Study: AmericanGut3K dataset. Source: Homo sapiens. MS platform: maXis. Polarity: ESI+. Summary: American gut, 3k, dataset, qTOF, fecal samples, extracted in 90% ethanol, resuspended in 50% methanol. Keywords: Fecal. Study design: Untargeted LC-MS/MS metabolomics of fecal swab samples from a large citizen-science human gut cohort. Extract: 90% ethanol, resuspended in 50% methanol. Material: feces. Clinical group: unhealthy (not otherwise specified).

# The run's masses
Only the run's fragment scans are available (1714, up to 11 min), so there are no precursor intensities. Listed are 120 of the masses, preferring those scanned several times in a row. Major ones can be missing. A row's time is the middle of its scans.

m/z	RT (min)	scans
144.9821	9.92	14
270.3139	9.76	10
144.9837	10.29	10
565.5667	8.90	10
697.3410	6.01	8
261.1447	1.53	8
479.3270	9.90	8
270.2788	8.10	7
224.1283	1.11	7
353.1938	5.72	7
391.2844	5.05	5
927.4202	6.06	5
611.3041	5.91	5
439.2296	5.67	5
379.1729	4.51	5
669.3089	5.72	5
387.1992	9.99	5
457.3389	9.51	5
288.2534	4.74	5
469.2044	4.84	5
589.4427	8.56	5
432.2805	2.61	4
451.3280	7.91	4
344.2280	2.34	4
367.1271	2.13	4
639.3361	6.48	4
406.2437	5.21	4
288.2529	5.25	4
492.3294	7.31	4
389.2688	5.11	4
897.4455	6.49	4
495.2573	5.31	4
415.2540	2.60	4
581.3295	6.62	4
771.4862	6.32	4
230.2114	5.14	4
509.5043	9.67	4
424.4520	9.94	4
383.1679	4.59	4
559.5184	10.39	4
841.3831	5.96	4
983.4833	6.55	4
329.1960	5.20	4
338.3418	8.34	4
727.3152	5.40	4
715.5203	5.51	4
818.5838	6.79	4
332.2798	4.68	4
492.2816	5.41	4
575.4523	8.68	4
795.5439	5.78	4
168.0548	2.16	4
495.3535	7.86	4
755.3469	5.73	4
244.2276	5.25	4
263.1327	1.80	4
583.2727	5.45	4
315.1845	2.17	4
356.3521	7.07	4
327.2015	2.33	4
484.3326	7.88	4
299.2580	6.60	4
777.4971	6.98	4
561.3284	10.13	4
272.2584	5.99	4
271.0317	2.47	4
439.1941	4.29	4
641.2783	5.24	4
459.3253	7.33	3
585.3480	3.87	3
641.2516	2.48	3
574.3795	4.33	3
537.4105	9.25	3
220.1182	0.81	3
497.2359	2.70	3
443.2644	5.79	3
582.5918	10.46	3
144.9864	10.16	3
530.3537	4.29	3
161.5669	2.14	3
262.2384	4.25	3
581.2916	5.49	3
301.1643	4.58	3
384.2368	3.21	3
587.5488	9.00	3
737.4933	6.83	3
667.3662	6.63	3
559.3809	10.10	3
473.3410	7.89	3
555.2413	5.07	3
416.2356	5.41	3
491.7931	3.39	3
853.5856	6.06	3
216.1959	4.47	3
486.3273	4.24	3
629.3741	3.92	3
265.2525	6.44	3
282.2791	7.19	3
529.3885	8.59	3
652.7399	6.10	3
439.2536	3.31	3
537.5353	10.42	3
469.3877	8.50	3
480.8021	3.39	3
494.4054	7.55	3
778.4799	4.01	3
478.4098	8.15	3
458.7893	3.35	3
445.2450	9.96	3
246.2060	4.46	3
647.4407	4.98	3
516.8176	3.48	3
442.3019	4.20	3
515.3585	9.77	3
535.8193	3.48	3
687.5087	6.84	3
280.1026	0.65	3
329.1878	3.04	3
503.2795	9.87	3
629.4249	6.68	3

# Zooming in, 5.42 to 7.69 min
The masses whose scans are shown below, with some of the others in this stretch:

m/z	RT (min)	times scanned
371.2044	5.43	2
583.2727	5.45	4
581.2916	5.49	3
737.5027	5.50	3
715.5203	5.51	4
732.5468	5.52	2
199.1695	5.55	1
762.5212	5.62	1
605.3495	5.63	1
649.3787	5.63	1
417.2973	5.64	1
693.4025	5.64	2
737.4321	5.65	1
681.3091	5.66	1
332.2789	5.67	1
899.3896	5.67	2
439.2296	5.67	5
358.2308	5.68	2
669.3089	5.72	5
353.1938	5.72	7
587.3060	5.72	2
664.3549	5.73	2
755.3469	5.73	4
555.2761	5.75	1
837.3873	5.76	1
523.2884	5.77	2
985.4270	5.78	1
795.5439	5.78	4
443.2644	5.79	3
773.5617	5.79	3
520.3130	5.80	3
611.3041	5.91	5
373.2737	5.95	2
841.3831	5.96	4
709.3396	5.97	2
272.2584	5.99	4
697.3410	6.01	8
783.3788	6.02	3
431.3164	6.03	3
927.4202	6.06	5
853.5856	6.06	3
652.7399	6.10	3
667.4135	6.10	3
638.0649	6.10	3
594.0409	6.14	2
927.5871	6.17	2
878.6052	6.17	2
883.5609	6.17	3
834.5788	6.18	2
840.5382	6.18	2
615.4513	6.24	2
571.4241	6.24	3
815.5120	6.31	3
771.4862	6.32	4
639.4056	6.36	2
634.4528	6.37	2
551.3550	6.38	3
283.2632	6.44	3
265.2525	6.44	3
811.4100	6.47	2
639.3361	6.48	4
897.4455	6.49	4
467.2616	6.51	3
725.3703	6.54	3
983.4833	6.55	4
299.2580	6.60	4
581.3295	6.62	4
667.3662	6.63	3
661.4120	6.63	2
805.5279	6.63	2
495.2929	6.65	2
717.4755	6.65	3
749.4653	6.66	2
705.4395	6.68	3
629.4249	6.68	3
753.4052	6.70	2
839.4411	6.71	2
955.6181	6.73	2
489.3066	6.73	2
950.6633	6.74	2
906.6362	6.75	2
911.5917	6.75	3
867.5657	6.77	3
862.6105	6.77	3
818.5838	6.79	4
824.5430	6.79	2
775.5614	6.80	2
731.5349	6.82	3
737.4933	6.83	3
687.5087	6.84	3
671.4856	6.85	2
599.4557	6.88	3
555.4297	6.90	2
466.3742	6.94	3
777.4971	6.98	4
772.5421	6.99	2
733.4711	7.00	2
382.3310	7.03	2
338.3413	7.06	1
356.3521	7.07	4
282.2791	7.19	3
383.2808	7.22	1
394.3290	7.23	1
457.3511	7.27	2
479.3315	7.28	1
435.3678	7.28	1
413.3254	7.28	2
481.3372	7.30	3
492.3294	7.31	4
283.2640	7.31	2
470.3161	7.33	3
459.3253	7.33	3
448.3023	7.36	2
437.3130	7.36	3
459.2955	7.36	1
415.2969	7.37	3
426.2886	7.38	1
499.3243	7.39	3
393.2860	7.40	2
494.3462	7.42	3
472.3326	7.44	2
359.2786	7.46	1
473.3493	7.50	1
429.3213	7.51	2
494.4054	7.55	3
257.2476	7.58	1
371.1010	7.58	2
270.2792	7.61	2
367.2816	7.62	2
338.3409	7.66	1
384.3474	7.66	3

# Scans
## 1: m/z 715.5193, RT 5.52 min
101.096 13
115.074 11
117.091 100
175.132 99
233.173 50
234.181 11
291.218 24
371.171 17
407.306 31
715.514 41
Likely PPG (12), CC(O)COC(C)COC(C)COC(C)COC(C)COC(C)COC(C)COC(C)COC(C)COC(C)COC(C)COC(C)CO (C36H74O13, [M+H]+). Estimated probability 0.75.
Annotated peaks: 101.096 = C6H13O+ | 117.091 = C6H13O2+ | 175.132 = C9H19O3+ | 233.173 = C12H25O4+ | 371.171 = C18H27O8+ | 715.514 = C36H75O13+ precursor
Structure candidates for C36H74O13 [M+H]+, most likely first: PPG (12), CC(O)COC(C)COC(C)COC(C)COC(C)COC(C)COC(C)COC(C)COC(C)COC(C)COC(C)COC(C)CO, p=0.75 | other, p=0.25

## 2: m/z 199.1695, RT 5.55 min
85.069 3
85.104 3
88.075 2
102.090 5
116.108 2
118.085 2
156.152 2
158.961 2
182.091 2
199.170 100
The ion is C12H23O2+. A better scan would help confirm this.

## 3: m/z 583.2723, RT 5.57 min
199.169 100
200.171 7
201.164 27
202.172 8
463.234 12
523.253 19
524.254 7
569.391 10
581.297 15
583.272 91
Best ion formula, uncertain: C27H44NaO12+. Estimated probability 0.58.
Annotated peaks: 199.169 = C12H23O2+ | 201.164 = C15H21+ | 463.234 = C25H35O8+ | 583.272 = C27H44NaO12+ precursor

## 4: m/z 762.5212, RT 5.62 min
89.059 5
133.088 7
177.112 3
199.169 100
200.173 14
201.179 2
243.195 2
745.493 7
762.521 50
Likely CCCCCCCCCC(=O)OCCOCCOCCOCCOCCOCCOCCOCCOCCOCCOCCOCCOCCO (C36H72O15, [M+NH4]+). Estimated probability 0.73.
Annotated peaks: 89.059 = C4H9O2+ | 199.169 = C12H23O2+ | 745.493 = C36H73O15+ loss of NH3 | 762.521 = C36H76NO15+ precursor
Structure candidates for C36H72O15 [M+NH4]+, most likely first: CCCCCCCCCC(=O)OCCOCCOCCOCCOCCOCCOCCOCCOCCOCCOCCOCCOCCO, p=0.73 | other, p=0.27

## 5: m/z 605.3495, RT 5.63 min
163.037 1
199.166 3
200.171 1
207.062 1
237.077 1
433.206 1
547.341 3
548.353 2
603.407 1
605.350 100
The ion is C28H54NaO12+. A better scan would help confirm this.

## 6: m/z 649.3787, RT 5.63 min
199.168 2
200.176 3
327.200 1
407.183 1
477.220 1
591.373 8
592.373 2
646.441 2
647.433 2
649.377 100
Best ion formula, uncertain: C30H58NaO13+. A better scan would help confirm this. Estimated probability 0.77.
Annotated peaks: 199.168 = C12H23O2+ | 327.200 = C14H31O8+ | 649.377 = C30H58NaO13+ precursor

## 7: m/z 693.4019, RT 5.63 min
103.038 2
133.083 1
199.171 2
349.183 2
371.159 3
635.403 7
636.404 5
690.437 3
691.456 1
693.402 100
Best ion formula, uncertain: C32H62NaO14+. Another ion of the same compound would help confirm this.

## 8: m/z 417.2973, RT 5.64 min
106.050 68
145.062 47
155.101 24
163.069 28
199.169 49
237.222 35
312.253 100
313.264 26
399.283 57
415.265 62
C21H41N2O6+; most likely C21H40N2O6 as [M+H]+. No structure assigned. Estimated probability 0.84.
Annotated peaks: 106.050 = C3H8NO3+ | 199.169 = C12H23O2+ | 237.222 = C16H29O+ loss of C5H12N2O5 | 312.253 = C18H34NO3+ loss of C3H7NO3 | 399.283 = C21H39N2O5+ loss of H2O
Structure candidates for C21H40N2O6 [M+H]+, most likely first: CCCCCCCCCCCCCC(O)CC(=O)NCC(=O)NC(CO)C(=O)O (in silico), p=0.17 | CC(C)CCCCCCCCCCC(O)CC(=O)NCC(=O)NC(CO)C(=O)O (in silico), p=0.04 | other, p=0.79

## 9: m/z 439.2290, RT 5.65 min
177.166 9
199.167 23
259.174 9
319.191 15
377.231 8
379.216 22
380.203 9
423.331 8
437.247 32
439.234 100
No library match. No formula scored well.

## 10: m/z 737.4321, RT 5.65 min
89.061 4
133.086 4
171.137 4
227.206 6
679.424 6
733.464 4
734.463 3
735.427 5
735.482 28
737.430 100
Best ion formula, uncertain: C34H66NaO15+. Another ion of the same compound would help confirm this.

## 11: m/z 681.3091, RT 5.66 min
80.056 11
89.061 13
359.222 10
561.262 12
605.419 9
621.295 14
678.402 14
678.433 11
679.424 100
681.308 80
Best ion formula, uncertain: C32H50NaO14+.

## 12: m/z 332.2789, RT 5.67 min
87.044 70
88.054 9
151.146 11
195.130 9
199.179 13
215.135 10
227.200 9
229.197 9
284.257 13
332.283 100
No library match. Ranked ion formulas (unconfirmed): C18H38NO4+, score 0.22. Fragments with one fitting formula: 87.044 C4H7O2+.

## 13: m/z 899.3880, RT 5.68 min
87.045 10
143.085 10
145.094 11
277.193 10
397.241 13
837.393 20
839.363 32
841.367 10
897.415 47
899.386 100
Best ion formula, uncertain: C41H64NaO20+. Estimated probability 0.59.
Annotated peaks: 87.045 = C4H7O2+ | 143.085 = C11H11+ | 397.241 = C18H37O9+ | 839.363 = C39H60NaO18+ loss of C2H4O2 | 899.386 = C41H64NaO20+ precursor

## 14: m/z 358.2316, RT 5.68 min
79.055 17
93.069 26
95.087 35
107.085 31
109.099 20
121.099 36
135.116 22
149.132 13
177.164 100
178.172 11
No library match. No formula scored well. Fragments with one fitting formula: 149.132 C11H17+, 135.116 C10H15+, 107.085 C8H11+, 93.069 C7H9+.

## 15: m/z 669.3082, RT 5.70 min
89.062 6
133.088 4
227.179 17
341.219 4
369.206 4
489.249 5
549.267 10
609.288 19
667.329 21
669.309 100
Best ion formula, uncertain: C31H50NaO14+. Estimated probability 0.71.
Annotated peaks: 227.179 = C17H23+ | 669.309 = C31H50NaO14+ precursor

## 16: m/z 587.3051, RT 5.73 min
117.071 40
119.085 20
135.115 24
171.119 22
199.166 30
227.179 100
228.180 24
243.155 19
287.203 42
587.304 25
Best ion formula, uncertain: C29H47O12+. A better scan would help confirm this.

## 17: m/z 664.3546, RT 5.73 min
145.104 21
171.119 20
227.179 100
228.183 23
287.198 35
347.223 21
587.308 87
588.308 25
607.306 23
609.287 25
Best ion formula, uncertain: C31H54NO14+. Another ion of the same compound would help confirm this. Estimated probability 0.79.
Annotated peaks: 227.179 = C17H23+ | 287.198 = C19H27O2+ | 347.223 = C21H31O4+ | 587.308 = C29H47O12+ loss of C2H7NO2

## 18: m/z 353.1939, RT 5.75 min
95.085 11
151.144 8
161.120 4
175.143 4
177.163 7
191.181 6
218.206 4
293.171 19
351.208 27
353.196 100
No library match. No formula scored well. Mass differences fit C2H4O2 to 293.171. Fragments with one fitting formula: 95.085 C7H11+.

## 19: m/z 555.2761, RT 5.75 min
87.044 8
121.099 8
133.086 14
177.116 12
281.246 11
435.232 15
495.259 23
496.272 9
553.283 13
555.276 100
Best ion formula, uncertain: C26H44NaO11+. A better scan would help confirm this.

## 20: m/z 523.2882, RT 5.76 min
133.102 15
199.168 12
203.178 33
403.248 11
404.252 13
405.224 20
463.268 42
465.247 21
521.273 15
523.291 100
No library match. No formula scored well. Mass differences fit C2H4O2 to 463.268.

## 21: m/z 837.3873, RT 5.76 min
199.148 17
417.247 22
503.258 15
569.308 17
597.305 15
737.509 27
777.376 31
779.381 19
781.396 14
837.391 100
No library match. No formula scored well.

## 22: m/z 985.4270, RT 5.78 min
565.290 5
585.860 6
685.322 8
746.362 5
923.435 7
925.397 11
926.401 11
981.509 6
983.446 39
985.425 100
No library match. No formula scored well.

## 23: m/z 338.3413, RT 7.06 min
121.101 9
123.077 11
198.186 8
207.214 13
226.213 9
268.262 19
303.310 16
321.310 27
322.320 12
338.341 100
Best ion formula, uncertain: C22H44NO+.

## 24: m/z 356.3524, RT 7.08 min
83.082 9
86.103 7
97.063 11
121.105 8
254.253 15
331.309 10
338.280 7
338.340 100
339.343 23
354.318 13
C22H46NO2+; most likely C22H45NO2 as [M+H]+. No structure assigned. Estimated probability 0.80.
Annotated peaks: 338.340 = C22H44NO+ loss of H2O

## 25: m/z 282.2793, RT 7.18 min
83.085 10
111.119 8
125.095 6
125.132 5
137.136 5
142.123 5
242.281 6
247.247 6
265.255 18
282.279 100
Best ion formula, uncertain: C18H36NO+.

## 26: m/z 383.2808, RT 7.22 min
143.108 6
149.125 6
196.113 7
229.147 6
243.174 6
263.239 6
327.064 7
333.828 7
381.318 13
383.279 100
Best ion formula, uncertain: C22H39O5+. A better scan would help confirm this.

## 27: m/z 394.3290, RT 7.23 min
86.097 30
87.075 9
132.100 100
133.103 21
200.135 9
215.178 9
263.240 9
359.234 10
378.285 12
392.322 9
Best ion formula, uncertain: C24H44NO3+. Much of the strong signal is not assigned to this ion.

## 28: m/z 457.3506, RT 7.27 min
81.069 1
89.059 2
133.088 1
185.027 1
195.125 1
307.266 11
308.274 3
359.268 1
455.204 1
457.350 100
Best ion formula, uncertain: C24H50NaO6+. Another ion of the same compound would help confirm this.

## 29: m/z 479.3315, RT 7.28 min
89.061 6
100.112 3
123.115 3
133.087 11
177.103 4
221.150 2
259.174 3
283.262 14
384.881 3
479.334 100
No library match. No formula scored well. Fragments with one fitting formula: 100.112 C6H14N+.

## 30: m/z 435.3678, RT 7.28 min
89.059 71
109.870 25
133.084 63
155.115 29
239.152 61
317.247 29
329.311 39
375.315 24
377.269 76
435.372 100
C24H51O6+; most likely C24H50O6 as [M+H]+. No structure assigned.

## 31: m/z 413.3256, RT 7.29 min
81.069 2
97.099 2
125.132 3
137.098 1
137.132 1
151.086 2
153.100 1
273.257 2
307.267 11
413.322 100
Best ion formula, uncertain: C24H45O5+. A better scan would help confirm this.

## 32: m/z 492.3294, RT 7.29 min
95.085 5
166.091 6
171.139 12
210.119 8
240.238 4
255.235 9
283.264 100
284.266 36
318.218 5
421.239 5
Best ion formula, uncertain: C28H46NO6+. A better scan would help confirm this. Estimated probability 0.70.
Annotated peaks: 95.085 = C7H11+ | 283.264 = C18H35O2+

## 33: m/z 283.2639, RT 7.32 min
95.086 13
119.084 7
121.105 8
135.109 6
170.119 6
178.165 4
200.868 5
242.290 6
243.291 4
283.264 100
Best ion formula, uncertain: C18H35O2+. A better scan would help confirm this.

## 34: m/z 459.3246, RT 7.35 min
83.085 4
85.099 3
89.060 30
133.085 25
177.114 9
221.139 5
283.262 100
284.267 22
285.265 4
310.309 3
Best ion formula, uncertain: C27H43N2O4+. A better scan would help confirm this. Estimated probability 0.53.
Annotated peaks: 283.262 = C18H35O2+ loss of C9H8N2O2

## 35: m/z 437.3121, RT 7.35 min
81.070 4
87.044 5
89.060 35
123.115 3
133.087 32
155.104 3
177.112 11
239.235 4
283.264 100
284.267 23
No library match. Ranked ion formulas (unconfirmed): C22H45O8+, score 0.35. Fragments with one fitting formula: 89.060 C4H9O2+. Commonly read as 89.060 (polyethylene glycol unit), though other structures fit.

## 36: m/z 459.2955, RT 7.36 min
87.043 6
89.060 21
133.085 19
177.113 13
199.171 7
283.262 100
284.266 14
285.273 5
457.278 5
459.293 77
Best ion formula, uncertain: C24H43O8+. A better scan would help confirm this. Estimated probability 0.80.
Annotated peaks: 87.043 = C4H7O2+ | 89.060 = C4H9O2+ | 177.113 = C8H17O4+ | 283.262 = C18H35O2+ loss of C6H8O6 | 459.293 = C24H43O8+ precursor

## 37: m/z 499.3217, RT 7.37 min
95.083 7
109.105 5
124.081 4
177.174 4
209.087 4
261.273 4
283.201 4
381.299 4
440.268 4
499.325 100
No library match. No formula scored well.

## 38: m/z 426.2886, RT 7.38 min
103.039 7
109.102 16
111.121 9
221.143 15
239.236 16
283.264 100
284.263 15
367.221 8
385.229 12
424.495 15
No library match. No formula scored well. Fragments with one fitting formula: 109.102 C8H13+, 103.039 C4H7O3+.

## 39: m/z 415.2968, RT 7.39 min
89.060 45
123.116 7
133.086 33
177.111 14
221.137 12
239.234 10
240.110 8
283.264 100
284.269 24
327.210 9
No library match. No formula scored well. Fragments with one fitting formula: 123.116 C9H15+, 89.060 C4H9O2+. Commonly read as 89.060 (polyethylene glycol unit), though other structures fit.

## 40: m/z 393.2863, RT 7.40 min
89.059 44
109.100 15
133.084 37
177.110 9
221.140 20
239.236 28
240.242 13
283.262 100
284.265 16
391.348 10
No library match. No formula scored well. Fragments with one fitting formula: 89.059 C4H9O2+. Commonly read as 89.059 (polyethylene glycol unit), though other structures fit.

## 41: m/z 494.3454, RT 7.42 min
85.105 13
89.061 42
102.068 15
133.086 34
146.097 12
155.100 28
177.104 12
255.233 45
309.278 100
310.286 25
Best ion formula, uncertain: C28H48NO6+. A better scan would help confirm this. Estimated probability 0.75.
Annotated peaks: 255.233 = C16H31O2+ | 309.278 = C20H37O2+ loss of C8H11NO4

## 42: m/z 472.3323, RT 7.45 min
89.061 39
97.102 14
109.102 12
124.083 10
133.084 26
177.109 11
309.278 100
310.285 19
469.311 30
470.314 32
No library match. No formula scored well.

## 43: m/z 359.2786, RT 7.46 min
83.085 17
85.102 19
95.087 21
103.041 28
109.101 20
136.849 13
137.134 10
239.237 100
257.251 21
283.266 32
C20H39O5+; most likely C20H38O5 as [M+H]+. No structure assigned. A better scan would help confirm this. Estimated probability 0.75.
Annotated peaks: 83.085 = C6H11+ | 85.102 = C6H13+ | 109.101 = C8H13+ | 239.237 = C16H31O+ loss of C4H8O4

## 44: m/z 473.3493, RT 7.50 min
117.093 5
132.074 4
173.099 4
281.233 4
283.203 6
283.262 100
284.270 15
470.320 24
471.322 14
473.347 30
Best ion formula, uncertain: C26H49O7+. A better scan would help confirm this. Estimated probability 0.75.
Annotated peaks: 283.262 = C18H35O2+ loss of C8H14O5 | 473.347 = C26H49O7+ precursor

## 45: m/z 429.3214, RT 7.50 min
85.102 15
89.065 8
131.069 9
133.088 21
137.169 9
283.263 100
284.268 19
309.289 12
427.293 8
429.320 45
Best ion formula, uncertain: C24H45O6+. Estimated probability 0.64.
Annotated peaks: 85.102 = C6H13+ | 131.069 = C6H11O3+ | 283.263 = C18H35O2+ loss of C6H10O4 | 429.320 = C24H45O6+ precursor

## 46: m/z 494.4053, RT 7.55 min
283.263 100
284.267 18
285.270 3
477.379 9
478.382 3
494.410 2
The ion is C26H56NO7+. Much of the strong signal is not assigned to this ion.

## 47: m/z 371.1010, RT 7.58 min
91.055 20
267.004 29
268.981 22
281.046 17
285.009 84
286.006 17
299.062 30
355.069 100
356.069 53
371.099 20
Likely siloxane background ion. Estimated probability 0.95.

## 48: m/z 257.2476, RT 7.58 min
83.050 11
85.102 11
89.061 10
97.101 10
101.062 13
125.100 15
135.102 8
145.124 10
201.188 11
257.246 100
The ion is C16H33O2+.

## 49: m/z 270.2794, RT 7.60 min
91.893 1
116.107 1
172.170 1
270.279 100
C17H36NO+; most likely C17H35NO as [M+H]+. No structure assigned. Estimated probability 0.79.
Annotated peaks: 116.107 = C6H14NO+ loss of C11H22 | 172.170 = C10H22NO+ loss of C7H14 | 270.279 = C17H36NO+ precursor

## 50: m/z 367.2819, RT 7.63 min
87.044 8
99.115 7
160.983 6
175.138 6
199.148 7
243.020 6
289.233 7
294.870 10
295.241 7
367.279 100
Best ion formula, uncertain: C20H40NaO4+. A better scan would help confirm this.

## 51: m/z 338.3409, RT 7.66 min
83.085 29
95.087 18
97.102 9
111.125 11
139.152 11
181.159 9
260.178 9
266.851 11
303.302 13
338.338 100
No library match. No formula scored well. Mass differences fit H2O + NH3 to 303.302. Fragments with one fitting formula: 97.102 C7H13+, 83.085 C6H11+.

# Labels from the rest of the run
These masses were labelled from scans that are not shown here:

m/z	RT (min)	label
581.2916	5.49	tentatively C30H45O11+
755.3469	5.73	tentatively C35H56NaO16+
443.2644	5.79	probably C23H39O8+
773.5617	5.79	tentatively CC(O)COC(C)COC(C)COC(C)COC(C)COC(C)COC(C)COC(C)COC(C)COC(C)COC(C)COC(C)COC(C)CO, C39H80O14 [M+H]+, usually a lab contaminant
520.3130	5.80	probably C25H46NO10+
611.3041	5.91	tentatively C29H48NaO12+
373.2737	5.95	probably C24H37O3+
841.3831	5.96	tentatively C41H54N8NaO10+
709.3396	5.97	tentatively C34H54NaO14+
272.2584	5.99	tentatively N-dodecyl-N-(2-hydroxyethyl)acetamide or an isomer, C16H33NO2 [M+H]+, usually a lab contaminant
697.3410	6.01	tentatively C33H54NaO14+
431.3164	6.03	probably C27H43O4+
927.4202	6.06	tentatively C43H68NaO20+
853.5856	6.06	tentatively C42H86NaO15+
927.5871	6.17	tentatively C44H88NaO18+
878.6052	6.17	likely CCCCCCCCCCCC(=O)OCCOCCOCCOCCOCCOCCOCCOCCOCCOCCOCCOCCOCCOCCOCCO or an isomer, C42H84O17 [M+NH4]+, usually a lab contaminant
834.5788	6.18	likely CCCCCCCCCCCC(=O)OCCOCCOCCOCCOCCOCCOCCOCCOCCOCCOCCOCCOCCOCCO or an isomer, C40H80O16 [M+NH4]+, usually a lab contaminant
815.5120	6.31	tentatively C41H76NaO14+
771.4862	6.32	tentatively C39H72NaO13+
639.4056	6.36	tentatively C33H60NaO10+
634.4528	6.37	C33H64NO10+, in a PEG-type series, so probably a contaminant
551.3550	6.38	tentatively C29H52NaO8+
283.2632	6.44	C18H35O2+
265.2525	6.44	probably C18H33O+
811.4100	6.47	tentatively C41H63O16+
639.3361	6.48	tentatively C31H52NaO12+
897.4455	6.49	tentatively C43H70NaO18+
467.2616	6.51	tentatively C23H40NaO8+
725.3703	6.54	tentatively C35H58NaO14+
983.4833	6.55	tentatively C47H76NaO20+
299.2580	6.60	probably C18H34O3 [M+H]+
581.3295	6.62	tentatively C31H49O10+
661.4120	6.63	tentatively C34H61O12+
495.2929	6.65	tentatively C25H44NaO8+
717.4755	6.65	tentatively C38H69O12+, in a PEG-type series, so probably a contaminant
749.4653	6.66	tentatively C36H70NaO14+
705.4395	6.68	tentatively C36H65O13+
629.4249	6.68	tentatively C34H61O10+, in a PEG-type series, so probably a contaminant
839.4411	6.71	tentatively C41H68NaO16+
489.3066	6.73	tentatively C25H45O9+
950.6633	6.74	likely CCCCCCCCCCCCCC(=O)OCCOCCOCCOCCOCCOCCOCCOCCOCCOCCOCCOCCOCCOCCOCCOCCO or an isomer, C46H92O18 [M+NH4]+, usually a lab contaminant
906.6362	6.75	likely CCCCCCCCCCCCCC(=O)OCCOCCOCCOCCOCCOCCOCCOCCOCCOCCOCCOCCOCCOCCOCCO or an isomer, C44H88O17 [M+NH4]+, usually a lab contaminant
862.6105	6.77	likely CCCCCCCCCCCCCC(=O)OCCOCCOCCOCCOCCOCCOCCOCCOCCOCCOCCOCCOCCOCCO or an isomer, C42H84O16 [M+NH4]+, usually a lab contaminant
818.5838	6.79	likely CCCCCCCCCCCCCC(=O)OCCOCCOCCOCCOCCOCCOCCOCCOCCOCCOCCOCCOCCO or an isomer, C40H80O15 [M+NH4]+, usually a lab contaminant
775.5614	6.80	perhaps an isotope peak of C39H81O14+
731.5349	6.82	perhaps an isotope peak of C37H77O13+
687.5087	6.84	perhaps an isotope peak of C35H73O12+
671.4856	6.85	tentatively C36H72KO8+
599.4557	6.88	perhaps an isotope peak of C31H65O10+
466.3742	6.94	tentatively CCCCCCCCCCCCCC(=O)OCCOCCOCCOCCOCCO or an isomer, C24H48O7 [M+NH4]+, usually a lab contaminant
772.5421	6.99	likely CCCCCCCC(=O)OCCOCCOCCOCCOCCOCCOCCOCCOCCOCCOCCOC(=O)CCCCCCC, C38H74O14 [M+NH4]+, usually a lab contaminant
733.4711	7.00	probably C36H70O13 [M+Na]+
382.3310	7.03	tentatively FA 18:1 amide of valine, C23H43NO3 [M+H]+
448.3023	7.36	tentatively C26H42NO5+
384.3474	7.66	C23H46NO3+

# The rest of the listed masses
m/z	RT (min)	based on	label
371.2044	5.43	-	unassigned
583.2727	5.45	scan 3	tentatively C27H44NaO12+
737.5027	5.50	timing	probably [M+Na]+ of the molecule that gives 715.5203 (likely PPG (12)), usually a lab contaminant
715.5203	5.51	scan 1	likely PPG (12), C36H74O13 [M+H]+, usually a lab contaminant
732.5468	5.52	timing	probably [M+NH4]+ of the molecule that gives 715.5203 (likely PPG (12)), usually a lab contaminant
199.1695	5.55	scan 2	probably C12H23O2+
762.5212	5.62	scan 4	likely CCCCCCCCCC(=O)OCCOCCOCCOCCOCCOCCOCCOCCOCCOCCOCCOCCOCCO, C36H72O15 [M+NH4]+, usually a lab contaminant
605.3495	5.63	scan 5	probably C28H54NaO12+, in a PEG-type series, so probably a contaminant
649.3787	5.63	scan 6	tentatively C30H58NaO13+, in a PEG-type series, so probably a contaminant
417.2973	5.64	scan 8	probably C21H40N2O6 [M+H]+
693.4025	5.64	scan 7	tentatively C32H62NaO14+, in a PEG-type series, so probably a contaminant
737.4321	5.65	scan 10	tentatively C34H66NaO15+, in a PEG-type series, so probably a contaminant
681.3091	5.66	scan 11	tentatively C32H50NaO14+
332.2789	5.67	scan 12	unassigned
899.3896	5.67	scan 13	tentatively C41H64NaO20+
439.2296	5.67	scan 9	unassigned
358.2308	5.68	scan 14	unassigned
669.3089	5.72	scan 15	tentatively C31H50NaO14+
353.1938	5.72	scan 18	unassigned
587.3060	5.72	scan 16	tentatively C29H47O12+
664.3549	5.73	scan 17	tentatively C31H54NO14+
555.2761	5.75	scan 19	tentatively C26H44NaO11+
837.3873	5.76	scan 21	unassigned
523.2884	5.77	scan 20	unassigned
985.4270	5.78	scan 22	unassigned
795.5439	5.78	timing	probably [M+Na]+ of the molecule that gives 773.5617 (C39H80O14), usually a lab contaminant
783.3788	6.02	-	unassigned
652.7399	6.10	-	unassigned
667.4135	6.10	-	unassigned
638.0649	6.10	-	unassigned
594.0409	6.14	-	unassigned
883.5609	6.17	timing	probably [M+Na]+ of the molecule that gives 878.6052 (C42H84O17), usually a lab contaminant
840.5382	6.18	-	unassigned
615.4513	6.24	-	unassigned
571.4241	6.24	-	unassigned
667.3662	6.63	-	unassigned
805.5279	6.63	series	likely an ethoxylated polymer, one of a series with steps of C2H4O
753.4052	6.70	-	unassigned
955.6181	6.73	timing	probably [M+Na]+ of the molecule that gives 950.6633 (C46H92O18), usually a lab contaminant
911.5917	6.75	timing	probably [M+Na]+ of the molecule that gives 906.6362 (C44H88O17), usually a lab contaminant
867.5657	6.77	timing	probably [M+Na]+ of the molecule that gives 862.6105 (C42H84O16), usually a lab contaminant
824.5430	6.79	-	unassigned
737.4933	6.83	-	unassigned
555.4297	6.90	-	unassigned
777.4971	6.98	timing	probably [M+Na]+ of the molecule that gives 772.5421 (C38H74O14), usually a lab contaminant
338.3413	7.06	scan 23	tentatively C22H44NO+
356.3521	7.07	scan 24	probably C22H45NO2 [M+H]+
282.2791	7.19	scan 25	tentatively C18H36NO+
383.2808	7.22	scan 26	tentatively C22H39O5+
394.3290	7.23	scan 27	tentatively C24H44NO3+ (the spectrum may be mixed)
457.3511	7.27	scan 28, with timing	probably [M+Na]+ of the molecule that gives 435.3678 (C24H50O6)
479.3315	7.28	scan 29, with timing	probably [M+2Na-H]+ of the molecule that gives 435.3678 (C24H50O6)
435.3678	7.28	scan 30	probably C24H50O6 [M+H]+
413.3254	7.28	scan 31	tentatively C24H45O5+
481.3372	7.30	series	likely an ethoxylated polymer, one of a series with steps of C2H4O
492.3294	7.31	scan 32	tentatively C28H46NO6+
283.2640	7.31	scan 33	tentatively C18H35O2+
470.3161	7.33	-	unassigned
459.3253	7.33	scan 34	tentatively C27H43N2O4+
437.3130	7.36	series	likely an ethoxylated polymer, one of a series with steps of C2H4O
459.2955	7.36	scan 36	tentatively C24H43O8+
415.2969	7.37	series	likely an ethoxylated polymer, one of a series with steps of C2H4O
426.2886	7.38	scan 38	unassigned
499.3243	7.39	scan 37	unassigned
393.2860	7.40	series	likely an ethoxylated polymer, one of a series with steps of C2H4O
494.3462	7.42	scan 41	tentatively C28H48NO6+
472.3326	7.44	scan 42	unassigned
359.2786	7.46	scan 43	probably C20H38O5 [M+H]+
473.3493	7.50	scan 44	tentatively C26H49O7+
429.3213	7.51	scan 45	tentatively C24H45O6+
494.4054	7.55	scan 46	probably C26H56NO7+ (the spectrum may be mixed)
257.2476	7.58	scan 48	probably C16H33O2+
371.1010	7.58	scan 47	probably a siloxane background ion
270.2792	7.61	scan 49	probably C17H35NO [M+H]+
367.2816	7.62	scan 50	tentatively C20H40NaO4+
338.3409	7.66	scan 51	unassigned

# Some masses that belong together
- At 5.51 min, 3 masses probably come from one molecule, likely PPG (12) (C36H74O13), usually a lab contaminant: 715.5203 [M+H]+, 737.5027 [M+Na]+ and 732.5468 [M+NH4]+.
- At 5.79 min, 2 masses probably come from one molecule, tentatively CC(O)COC(C)COC(C)COC(C)COC(C)COC(C)COC(C)COC(C)COC(C)COC(C)COC(C)COC(C)COC(C)CO (C39H80O14), usually a lab contaminant: 773.5617 [M+H]+ and 795.5439 [M+Na]+.
- At 6.17 min, 2 masses probably come from one molecule, likely CCCCCCCCCCCC(=O)OCCOCCOCCOCCOCCOCCOCCOCCOCCOCCOCCOCCOCCOCCOCCO or an isomer (C42H84O17), usually a lab contaminant: 878.6052 [M+NH4]+ and 883.5609 [M+Na]+.
- At 6.74 min, 2 masses probably come from one molecule, likely CCCCCCCCCCCCCC(=O)OCCOCCOCCOCCOCCOCCOCCOCCOCCOCCOCCOCCOCCOCCOCCOCCO or an isomer (C46H92O18), usually a lab contaminant: 950.6633 [M+NH4]+ and 955.6181 [M+Na]+.
- At 6.75 min, 2 masses probably come from one molecule, likely CCCCCCCCCCCCCC(=O)OCCOCCOCCOCCOCCOCCOCCOCCOCCOCCOCCOCCOCCOCCOCCO or an isomer (C44H88O17), usually a lab contaminant: 906.6362 [M+NH4]+ and 911.5917 [M+Na]+.
- At 6.77 min, 2 masses probably come from one molecule, likely CCCCCCCCCCCCCC(=O)OCCOCCOCCOCCOCCOCCOCCOCCOCCOCCOCCOCCOCCOCCO or an isomer (C42H84O16), usually a lab contaminant: 862.6105 [M+NH4]+ and 867.5657 [M+Na]+.
- At 6.99 min, 2 masses probably come from one molecule, likely CCCCCCCC(=O)OCCOCCOCCOCCOCCOCCOCCOCCOCCOCCOCCOC(=O)CCCCCCC (C38H74O14), usually a lab contaminant: 772.5421 [M+NH4]+ and 777.4971 [M+Na]+.
- At 7.28 min, 3 masses probably come from one molecule, C24H50O6: 435.3678 [M+H]+, 457.3511 [M+Na]+ and 479.3315 [M+2Na-H]+.